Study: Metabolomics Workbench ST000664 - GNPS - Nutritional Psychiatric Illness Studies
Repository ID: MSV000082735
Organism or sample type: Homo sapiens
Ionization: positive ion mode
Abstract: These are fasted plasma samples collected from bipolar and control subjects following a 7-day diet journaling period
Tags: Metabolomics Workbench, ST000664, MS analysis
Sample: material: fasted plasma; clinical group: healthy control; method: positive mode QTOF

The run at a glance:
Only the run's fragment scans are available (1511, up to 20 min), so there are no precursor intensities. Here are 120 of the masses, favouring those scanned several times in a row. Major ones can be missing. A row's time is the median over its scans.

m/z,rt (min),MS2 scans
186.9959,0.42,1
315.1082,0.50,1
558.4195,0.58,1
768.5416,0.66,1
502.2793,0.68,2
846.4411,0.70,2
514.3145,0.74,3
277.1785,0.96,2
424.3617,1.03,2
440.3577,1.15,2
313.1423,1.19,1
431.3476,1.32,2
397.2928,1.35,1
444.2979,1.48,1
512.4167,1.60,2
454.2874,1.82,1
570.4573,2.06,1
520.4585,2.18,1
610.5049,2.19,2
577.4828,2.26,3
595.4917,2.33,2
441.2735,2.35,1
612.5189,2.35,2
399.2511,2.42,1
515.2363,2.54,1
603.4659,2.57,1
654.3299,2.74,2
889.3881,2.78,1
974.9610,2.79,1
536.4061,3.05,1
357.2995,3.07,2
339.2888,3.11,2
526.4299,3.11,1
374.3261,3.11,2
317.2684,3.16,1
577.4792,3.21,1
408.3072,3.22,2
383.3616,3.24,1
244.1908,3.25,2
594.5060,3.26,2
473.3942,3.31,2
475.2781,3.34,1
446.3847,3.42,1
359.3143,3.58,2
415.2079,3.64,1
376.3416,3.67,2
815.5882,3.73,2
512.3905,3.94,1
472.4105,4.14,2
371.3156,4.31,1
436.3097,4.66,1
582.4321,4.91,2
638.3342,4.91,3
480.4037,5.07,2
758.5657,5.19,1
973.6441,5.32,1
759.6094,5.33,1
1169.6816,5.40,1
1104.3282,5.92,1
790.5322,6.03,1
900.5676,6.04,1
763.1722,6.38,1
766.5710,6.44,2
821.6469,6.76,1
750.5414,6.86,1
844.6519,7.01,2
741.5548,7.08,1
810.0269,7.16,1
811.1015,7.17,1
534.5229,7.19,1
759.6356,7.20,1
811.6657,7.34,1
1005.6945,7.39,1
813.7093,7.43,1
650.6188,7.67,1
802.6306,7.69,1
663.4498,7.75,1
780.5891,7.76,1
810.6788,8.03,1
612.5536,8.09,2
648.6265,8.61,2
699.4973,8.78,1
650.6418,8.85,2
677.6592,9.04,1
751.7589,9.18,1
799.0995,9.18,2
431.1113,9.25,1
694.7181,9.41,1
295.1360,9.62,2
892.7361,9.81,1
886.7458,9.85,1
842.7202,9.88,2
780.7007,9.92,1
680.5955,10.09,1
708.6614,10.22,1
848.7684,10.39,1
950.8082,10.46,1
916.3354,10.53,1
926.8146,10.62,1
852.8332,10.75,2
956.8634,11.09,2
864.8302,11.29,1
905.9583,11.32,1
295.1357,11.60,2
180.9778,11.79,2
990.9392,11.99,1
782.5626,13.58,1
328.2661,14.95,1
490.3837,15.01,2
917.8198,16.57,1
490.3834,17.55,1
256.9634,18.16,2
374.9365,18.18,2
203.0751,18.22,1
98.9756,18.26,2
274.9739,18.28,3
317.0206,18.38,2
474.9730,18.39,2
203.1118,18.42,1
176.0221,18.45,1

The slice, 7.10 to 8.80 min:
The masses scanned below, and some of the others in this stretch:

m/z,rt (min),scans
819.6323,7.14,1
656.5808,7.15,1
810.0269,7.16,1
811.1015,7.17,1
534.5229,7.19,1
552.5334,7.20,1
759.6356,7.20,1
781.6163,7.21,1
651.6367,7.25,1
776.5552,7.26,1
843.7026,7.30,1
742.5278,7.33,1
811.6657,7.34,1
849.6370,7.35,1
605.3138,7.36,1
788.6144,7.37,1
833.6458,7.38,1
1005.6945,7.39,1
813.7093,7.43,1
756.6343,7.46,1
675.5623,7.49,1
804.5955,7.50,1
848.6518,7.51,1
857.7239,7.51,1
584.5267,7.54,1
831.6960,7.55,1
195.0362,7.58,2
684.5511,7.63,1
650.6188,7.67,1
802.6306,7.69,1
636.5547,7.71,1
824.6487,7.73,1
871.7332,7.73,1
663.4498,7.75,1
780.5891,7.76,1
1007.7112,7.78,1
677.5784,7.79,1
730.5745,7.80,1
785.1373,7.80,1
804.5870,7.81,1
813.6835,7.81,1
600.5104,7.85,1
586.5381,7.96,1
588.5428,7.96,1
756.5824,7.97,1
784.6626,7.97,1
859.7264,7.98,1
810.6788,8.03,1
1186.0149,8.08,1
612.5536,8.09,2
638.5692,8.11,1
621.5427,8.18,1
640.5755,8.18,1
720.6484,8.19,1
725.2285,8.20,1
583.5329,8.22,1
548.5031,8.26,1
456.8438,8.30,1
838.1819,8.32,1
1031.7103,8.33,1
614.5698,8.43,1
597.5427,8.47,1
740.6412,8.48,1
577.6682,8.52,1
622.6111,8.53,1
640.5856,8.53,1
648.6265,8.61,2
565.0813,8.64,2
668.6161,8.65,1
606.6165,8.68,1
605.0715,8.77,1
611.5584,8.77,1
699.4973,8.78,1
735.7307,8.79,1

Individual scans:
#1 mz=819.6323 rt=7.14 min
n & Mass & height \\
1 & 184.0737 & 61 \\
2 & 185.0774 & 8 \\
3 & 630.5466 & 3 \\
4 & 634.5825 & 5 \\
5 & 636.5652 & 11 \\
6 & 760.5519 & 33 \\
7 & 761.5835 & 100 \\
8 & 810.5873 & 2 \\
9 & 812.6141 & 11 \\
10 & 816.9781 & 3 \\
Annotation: Probably SM 41:3;O2, C46H89N2O6P, as [M+Na]+. Another ion of the same compound would help confirm this. Confidence 0.72.
Peak formulas, by exact mass: m/z 761.5835 C44H83NaO6P+ (C2H6N2 lost)

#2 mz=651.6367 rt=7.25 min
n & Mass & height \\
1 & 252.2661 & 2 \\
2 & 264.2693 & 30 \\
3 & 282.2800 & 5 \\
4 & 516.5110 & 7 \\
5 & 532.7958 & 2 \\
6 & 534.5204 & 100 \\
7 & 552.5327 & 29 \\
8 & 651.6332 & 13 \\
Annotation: Formula candidates: C41H83N2O3+, score 0.25. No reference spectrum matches.

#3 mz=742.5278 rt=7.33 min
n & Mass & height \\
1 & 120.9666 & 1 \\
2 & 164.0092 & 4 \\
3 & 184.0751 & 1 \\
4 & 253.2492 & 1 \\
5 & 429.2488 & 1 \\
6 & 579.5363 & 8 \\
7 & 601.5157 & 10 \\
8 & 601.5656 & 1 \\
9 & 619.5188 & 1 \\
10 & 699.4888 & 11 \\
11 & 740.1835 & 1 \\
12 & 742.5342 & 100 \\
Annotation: Best ion formula, uncertain: C39H78NNaO8P+. Confidence 0.87. Class: Glycerophospholipids.
Peak formulas, by exact mass: m/z 164.0092 C2H8NNaO4P+; m/z 184.0751 C12H10NO+; m/z 601.5157 C37H70NaO4+ (C2H8NO4P lost); m/z 742.5342 C39H78NNaO8P+ precursor

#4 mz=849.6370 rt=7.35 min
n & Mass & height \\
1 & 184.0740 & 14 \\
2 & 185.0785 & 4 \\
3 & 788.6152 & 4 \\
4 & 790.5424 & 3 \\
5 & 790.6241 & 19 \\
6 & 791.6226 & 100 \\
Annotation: Best ion formula, uncertain: C48H91NaO8P+. Another ion of the same compound would help confirm this.

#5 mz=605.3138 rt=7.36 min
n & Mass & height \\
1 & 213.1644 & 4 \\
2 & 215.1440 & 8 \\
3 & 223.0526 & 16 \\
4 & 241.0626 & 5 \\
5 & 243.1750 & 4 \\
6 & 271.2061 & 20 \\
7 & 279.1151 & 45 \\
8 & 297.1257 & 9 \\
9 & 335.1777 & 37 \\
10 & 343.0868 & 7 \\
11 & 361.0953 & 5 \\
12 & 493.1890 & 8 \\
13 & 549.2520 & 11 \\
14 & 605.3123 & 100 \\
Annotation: [M+H]+ of C33H50O6P2. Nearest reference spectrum Bis (2,4-di-tert-butylphenyl) pentaerythritol diphosphite, CC(C)(C)c1ccc(OP2OCC3(CO2)COP(Oc2ccc(C(C)(C)C)cc2C(C)(C)C)OC3)c(C(C)(C)C)c1; the fit is partial, so an isomer is as likely.
Peak formulas, by exact mass: m/z 213.1644 C16H21+; m/z 215.1440 C15H19O+; m/z 223.0526 C11H12O3P+; m/z 243.1750 C17H23O+; m/z 271.2061 C19H27O+; m/z 279.1151 C15H20O3P+; m/z 335.1777 C19H28O3P+; m/z 605.3123 C33H51O6P2+ precursor

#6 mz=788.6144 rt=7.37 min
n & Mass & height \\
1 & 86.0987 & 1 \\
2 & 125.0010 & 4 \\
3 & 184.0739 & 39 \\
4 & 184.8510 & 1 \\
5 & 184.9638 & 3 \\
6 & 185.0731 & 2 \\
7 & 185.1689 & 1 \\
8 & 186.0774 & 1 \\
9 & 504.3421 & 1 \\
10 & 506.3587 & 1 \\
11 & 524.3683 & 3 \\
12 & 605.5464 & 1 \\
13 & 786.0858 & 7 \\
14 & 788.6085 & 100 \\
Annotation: Level 3: PC 36:1 | C44H86NO8P | [M+H]+.
Peak formulas, by exact mass: m/z 125.0010 C2H6O4P+; m/z 184.0739 C5H15NO4P+

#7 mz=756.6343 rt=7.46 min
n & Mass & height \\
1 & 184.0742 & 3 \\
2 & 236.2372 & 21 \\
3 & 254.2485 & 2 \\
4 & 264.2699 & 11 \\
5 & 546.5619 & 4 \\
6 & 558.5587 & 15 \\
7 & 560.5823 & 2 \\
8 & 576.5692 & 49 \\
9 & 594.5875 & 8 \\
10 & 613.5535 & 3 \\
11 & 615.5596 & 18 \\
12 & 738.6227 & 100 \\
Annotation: C44H86NO8+; most likely C44H85NO8 as [M+H]+. No structure assigned. Confidence 0.99. Class: Sphingolipids.
Peak formulas, by exact mass: m/z 236.2372 C16H30N+; m/z 264.2699 C18H34N+; m/z 558.5587 C38H72NO+ (C6H14O7 lost); m/z 576.5692 C38H74NO2+ (C6H12O6 lost); m/z 615.5596 C37H75O6+ (C7H11NO2 lost); m/z 738.6227 C44H84NO7+ (H2O lost)

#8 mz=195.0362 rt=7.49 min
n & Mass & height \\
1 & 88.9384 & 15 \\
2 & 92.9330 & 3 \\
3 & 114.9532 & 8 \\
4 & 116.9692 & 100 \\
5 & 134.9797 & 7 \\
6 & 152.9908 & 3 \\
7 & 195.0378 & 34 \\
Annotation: Likely inorganic or metal-containing ion. Confidence 0.80.

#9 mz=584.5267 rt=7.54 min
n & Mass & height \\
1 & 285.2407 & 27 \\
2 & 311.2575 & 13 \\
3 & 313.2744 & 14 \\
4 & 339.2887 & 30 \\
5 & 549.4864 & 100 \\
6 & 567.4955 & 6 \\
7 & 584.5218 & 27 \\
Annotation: C35H70NO5+; most likely C35H66O5 as [M+NH4]+. No structure assigned. Confidence 1.00. Class: Glycerolipids.
Peak formulas, by exact mass: m/z 311.2575 C19H35O3+; m/z 313.2744 C19H37O3+; m/z 339.2887 C21H39O3+; m/z 549.4864 C35H65O4+ (H2O + NH3 lost); m/z 584.5218 C35H70NO5+ precursor

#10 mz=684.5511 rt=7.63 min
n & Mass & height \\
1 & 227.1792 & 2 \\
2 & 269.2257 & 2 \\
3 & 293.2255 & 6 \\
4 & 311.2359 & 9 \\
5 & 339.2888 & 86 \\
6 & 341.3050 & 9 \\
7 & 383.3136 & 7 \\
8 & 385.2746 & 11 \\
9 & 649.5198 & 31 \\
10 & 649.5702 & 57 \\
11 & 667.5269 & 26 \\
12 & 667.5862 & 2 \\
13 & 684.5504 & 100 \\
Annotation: Precursor loses NH3 to 667.5269, H2O + NH3 to 649.5198. No confident formula. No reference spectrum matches.

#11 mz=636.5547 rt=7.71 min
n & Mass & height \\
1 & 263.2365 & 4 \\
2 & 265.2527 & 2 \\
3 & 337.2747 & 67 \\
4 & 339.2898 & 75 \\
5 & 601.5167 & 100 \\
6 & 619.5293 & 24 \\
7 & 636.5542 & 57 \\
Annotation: Fragments are those of a diacylglycerol. Mass fits DG 18:1_18:2, C39H70O5, as [M+NH4]+.
Peak formulas, by exact mass: m/z 337.2747 C21H37O3+; m/z 339.2898 C21H39O3+; m/z 601.5167 C39H69O4+ (H2O + NH3 lost); m/z 619.5293 C39H71O5+ (NH3 lost); m/z 636.5542 C39H74NO5+ precursor

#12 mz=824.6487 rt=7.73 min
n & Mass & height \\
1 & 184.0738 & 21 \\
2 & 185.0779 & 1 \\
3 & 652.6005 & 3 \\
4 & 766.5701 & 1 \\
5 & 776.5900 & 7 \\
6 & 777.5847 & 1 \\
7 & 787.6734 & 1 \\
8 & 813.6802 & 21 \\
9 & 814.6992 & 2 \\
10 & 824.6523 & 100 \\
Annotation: ether phosphatidylcholine; PC O-40:4; C48H90NO7P; [M+H]+. Sum composition; the individual chains are not resolved.
Peak formulas, by exact mass: m/z 184.0738 C5H15NO4P+; m/z 824.6523 C48H91NO7P+ precursor

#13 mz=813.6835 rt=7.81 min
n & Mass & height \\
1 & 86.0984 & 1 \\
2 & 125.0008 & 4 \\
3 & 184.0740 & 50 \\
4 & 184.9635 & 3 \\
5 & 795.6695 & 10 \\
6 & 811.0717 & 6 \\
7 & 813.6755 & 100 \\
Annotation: [M+H]+ of SM 42:2;O2, C47H93N2O6P (rule-based lipid annotation). Only the total of carbons and double bonds is known.
Peak formulas, by exact mass: m/z 125.0008 C2H6O4P+; m/z 184.0740 C5H15NO4P+

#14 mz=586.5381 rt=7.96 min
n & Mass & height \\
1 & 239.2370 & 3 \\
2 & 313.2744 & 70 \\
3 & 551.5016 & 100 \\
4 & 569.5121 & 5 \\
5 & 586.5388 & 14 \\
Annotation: diacylglycerol; DG 16:0_16:0; C35H68O5; [M+NH4]+.
Peak formulas, by exact mass: m/z 313.2744 C19H37O3+; m/z 551.5016 C35H67O4+ (H2O + NH3 lost); m/z 569.5121 C35H69O5+ (NH3 lost); m/z 586.5388 C35H72NO5+ precursor

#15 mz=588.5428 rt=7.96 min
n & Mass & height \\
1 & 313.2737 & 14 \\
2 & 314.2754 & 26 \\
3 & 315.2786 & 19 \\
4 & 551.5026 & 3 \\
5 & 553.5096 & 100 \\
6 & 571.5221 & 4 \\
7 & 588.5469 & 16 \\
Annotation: Best ion formula, uncertain: C35H72NO5+. What was isolated is the M+2 isotope of that ion. Confidence 0.65.

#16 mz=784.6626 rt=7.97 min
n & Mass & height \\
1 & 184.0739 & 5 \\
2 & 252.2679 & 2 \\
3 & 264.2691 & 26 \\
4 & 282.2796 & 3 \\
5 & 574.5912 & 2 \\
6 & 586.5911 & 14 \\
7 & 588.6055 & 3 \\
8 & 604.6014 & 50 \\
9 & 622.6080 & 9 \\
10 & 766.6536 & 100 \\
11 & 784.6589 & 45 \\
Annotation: C46H90NO8+; most likely C46H89NO8 as [M+H]+. No structure assigned. Confidence 1.00. Class: Sphingolipids.
Peak formulas, by exact mass: m/z 264.2691 C18H34N+; m/z 586.5911 C40H76NO+ (C6H14O7 lost); m/z 604.6014 C40H78NO2+ (C6H12O6 lost); m/z 766.6536 C46H88NO7+ (H2O lost); m/z 784.6589 C46H90NO8+ precursor

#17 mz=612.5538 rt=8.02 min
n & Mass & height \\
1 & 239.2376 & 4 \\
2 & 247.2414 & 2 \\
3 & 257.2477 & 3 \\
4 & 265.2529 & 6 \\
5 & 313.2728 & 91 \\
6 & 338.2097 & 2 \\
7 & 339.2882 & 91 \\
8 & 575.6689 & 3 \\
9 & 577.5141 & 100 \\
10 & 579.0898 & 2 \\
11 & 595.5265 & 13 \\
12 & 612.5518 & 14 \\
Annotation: Ion formula C37H74NO5+; adduct and structure open. Confidence 1.00.
Peak formulas, by exact mass: m/z 239.2376 C16H31O+; m/z 265.2529 C18H33O+; m/z 313.2728 C19H37O3+; m/z 339.2882 C21H39O3+; m/z 612.5518 C37H74NO5+ precursor

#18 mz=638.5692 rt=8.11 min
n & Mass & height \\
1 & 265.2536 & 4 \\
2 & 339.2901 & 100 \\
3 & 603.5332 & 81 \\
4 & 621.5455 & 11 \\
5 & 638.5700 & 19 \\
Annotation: Fragments are those of a diacylglycerol. Mass fits DG 18:1_18:1, C39H72O5, as [M+NH4]+.
Peak formulas, by exact mass: m/z 339.2901 C21H39O3+; m/z 603.5332 C39H71O4+ (H2O + NH3 lost); m/z 621.5455 C39H73O5+ (NH3 lost); m/z 638.5700 C39H76NO5+ precursor

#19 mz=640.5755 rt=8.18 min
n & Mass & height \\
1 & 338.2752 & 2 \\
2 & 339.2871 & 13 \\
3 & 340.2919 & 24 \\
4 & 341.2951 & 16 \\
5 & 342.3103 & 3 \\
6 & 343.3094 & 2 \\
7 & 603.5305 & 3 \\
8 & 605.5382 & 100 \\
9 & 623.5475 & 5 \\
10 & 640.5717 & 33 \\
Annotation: Ion formula C39H76NO5+; adduct and structure open. What was isolated is the M+2 isotope of that ion. Confidence 0.93.

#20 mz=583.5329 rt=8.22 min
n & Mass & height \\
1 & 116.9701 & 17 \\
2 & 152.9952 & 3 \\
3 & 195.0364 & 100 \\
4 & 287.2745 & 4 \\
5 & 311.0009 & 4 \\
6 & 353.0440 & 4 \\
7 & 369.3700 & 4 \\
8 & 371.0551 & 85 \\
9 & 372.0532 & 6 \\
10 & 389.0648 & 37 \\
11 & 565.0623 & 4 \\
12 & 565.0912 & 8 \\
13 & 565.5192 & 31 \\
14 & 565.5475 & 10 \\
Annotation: Best ion formula, uncertain: C36H71O5+. Much of the strong signal is not assigned to this ion.

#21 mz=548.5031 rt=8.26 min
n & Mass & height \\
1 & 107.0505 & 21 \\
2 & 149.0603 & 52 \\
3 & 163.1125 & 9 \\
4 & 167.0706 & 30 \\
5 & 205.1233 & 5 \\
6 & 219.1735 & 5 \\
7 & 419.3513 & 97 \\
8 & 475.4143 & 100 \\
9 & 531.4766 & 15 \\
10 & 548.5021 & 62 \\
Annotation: Ion formula C35H66NO3+; adduct and structure open. Confidence 1.00. Class: Fatty Acyls.
Peak formulas, by exact mass: m/z 149.0603 C9H9O2+; m/z 163.1125 C11H15O+; m/z 167.0706 C9H11O3+; m/z 205.1233 C13H17O2+; m/z 219.1735 C15H23O+; m/z 419.3513 C27H47O3+ (C8H19N lost); m/z 475.4143 C31H55O3+ (C4H11N lost); m/z 531.4766 C35H63O3+ (NH3 lost); m/z 548.5021 C35H66NO3+ precursor

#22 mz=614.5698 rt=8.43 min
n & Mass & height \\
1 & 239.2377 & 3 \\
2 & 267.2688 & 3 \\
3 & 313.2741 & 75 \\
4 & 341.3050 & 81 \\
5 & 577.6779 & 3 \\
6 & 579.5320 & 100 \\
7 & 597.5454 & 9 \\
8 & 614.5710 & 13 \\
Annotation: Lipid: DG 16:0_18:0 (C37H72O5, [M+NH4]+).
Peak formulas, by exact mass: m/z 313.2741 C19H37O3+; m/z 341.3050 C21H41O3+; m/z 597.5454 C37H73O5+ (NH3 lost); m/z 614.5710 C37H76NO5+ precursor

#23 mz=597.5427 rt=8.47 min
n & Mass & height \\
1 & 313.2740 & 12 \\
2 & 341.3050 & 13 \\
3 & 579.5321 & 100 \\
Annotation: Appears at about the same time as scan 22, and together they fit one molecule, C37H72O5, as [M+NH4]+ there and [M+H]+ here. That would make the ion C37H73O5+.
Peak formulas, by exact mass: m/z 313.2740 C19H37O3+; m/z 341.3050 C21H41O3+; m/z 579.5321 C37H71O4+ (H2O lost)

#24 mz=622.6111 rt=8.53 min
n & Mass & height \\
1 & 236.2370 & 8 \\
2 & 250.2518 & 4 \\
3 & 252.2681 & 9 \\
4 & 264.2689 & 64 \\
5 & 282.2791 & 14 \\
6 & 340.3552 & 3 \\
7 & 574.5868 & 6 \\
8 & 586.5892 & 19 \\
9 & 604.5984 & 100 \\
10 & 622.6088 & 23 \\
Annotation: Lipid: Cer 18:1;O2/22:0 (C40H79NO3, [M+H]+).
Peak formulas, by exact mass: m/z 236.2370 C16H30N+; m/z 250.2518 C17H32N+; m/z 252.2681 C17H34N+; m/z 264.2689 C18H34N+; m/z 282.2791 C18H36NO+; m/z 622.6088 C40H80NO3+ precursor

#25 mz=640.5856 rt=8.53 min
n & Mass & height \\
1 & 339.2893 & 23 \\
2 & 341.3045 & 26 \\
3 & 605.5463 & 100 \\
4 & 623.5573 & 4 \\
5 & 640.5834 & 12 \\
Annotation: [M+NH4]+ of DG 18:0_18:1, C39H74O5 (rule-based lipid annotation).
Peak formulas, by exact mass: m/z 339.2893 C21H39O3+; m/z 341.3045 C21H41O3+; m/z 640.5834 C39H78NO5+ precursor

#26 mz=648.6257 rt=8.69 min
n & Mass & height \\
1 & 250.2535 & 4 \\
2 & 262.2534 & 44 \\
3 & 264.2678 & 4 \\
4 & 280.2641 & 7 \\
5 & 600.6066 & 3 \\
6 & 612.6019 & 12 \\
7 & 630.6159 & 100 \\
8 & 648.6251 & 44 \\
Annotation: C42H82NO3+; most likely C42H81NO3 as [M+H]+. No structure assigned. Confidence 0.99. Class: Sphingolipids.
Peak formulas, by exact mass: m/z 250.2535 C17H32N+; m/z 262.2534 C18H32N+; m/z 280.2641 C18H34NO+; m/z 630.6159 C42H80NO2+ (H2O lost); m/z 648.6251 C42H82NO3+ precursor

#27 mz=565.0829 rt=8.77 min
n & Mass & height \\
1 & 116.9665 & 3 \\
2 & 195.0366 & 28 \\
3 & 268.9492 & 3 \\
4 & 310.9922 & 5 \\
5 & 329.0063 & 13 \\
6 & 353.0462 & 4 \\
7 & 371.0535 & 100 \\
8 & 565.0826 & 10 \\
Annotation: Formula candidates: C16H27N2O16P2+, score 0.17. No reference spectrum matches.

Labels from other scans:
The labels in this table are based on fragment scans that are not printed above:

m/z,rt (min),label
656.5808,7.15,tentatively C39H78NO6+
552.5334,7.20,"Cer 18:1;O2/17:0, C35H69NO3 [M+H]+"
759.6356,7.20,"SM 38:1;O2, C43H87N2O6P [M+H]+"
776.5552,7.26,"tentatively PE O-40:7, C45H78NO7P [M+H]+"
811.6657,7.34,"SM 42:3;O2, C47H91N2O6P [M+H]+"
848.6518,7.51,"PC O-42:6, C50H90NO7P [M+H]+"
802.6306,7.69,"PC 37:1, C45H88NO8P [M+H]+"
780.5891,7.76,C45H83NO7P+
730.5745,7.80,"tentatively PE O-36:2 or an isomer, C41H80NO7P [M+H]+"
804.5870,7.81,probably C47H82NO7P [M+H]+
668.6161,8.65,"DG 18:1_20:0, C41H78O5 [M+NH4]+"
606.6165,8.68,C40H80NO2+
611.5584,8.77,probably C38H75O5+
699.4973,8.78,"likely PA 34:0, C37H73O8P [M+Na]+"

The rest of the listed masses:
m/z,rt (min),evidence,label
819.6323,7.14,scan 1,"likely SM 41:3;O2, C46H89N2O6P [M+Na]+"
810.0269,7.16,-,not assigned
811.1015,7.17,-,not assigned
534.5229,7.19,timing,probably [M+H-H2O]+ of the molecule that gives 552.5334 (Cer 18:1;O2/17:0)
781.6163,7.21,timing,probably [M+Na]+ of the molecule that gives 759.6356 (SM 38:1;O2)
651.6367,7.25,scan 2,not assigned
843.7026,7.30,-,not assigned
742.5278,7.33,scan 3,tentatively C39H78NNaO8P+
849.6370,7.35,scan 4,tentatively C48H91NaO8P+
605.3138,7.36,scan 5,"tentatively Bis (2,4-di-tert-butylphenyl) pentaerythritol diphosphite or an isomer, C33H50O6P2 [M+H]+, usually a lab contaminant"
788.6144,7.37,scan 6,"PC 36:1, C44H86NO8P [M+H]+"
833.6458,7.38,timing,probably [M+Na]+ of the molecule that gives 811.6657 (SM 42:3;O2)
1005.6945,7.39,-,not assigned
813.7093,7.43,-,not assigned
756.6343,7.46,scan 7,probably C44H85NO8 [M+H]+
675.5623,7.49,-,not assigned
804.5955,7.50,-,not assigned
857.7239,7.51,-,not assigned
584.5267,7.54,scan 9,probably C35H66O5 [M+NH4]+
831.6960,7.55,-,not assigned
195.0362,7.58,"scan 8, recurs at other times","probably an inorganic or metal-containing ion (perhaps background, or a peak's tail)"
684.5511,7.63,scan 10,not assigned
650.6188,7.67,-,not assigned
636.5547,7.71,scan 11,"DG 18:1_18:2, C39H70O5 [M+NH4]+"
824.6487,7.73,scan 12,"PC O-40:4, C48H90NO7P [M+H]+"
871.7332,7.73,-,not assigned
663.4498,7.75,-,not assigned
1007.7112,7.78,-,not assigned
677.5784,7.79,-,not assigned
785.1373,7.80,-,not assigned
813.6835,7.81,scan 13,"SM 42:2;O2, C47H93N2O6P [M+H]+"
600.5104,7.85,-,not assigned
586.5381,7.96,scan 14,"DG 16:0_16:0, C35H68O5 [M+NH4]+"
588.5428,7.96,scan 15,perhaps an isotope peak of C35H72NO5+
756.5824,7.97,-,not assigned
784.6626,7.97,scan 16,probably C46H89NO8 [M+H]+
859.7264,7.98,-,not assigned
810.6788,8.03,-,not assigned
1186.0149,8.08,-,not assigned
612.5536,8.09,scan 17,C37H74NO5+
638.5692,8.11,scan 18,"DG 18:1_18:1, C39H72O5 [M+NH4]+"
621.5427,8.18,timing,probably [M+H]+ of the molecule that gives 638.5692 (DG 18:1_18:1)
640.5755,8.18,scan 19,perhaps an isotope peak of C39H76NO5+
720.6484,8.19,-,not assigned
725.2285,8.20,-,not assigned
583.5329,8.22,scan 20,tentatively C36H71O5+ (the spectrum may be mixed)
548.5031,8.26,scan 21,C35H66NO3+
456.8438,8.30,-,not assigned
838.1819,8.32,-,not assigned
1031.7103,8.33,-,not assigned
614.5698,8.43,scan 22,"DG 16:0_18:0, C37H72O5 [M+NH4]+"
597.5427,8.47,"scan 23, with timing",probably [M+H]+ of the molecule that gives 614.5698 (DG 16:0_18:0)
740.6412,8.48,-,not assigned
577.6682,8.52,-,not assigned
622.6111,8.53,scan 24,"Cer 18:1;O2/22:0, C40H79NO3 [M+H]+"
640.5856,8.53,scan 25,"DG 18:0_18:1, C39H74O5 [M+NH4]+"
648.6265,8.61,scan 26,probably C42H81NO3 [M+H]+
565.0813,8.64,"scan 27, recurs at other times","not assigned (perhaps background, or a peak's tail)"
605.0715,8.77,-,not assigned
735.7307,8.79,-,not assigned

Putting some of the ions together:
- At 7.20 min, 2 masses probably come from one molecule, Cer 18:1;O2/17:0 (C35H69NO3): 552.5334 [M+H]+ and 534.5229 [M+H-H2O]+.
- At 7.20 min, 2 masses probably come from one molecule, SM 38:1;O2 (C43H87N2O6P): 759.6356 [M+H]+ and 781.6163 [M+Na]+.
- At 7.34 min, 2 masses probably come from one molecule, SM 42:3;O2 (C47H91N2O6P): 811.6657 [M+H]+ and 833.6458 [M+Na]+.
- At 8.11 min, 2 masses probably come from one molecule, DG 18:1_18:1 (C39H72O5): 638.5692 [M+NH4]+ and 621.5427 [M+H]+.
- At 8.43 min, 2 masses probably come from one molecule, DG 16:0_18:0 (C37H72O5): 614.5698 [M+NH4]+ and 597.5427 [M+H]+.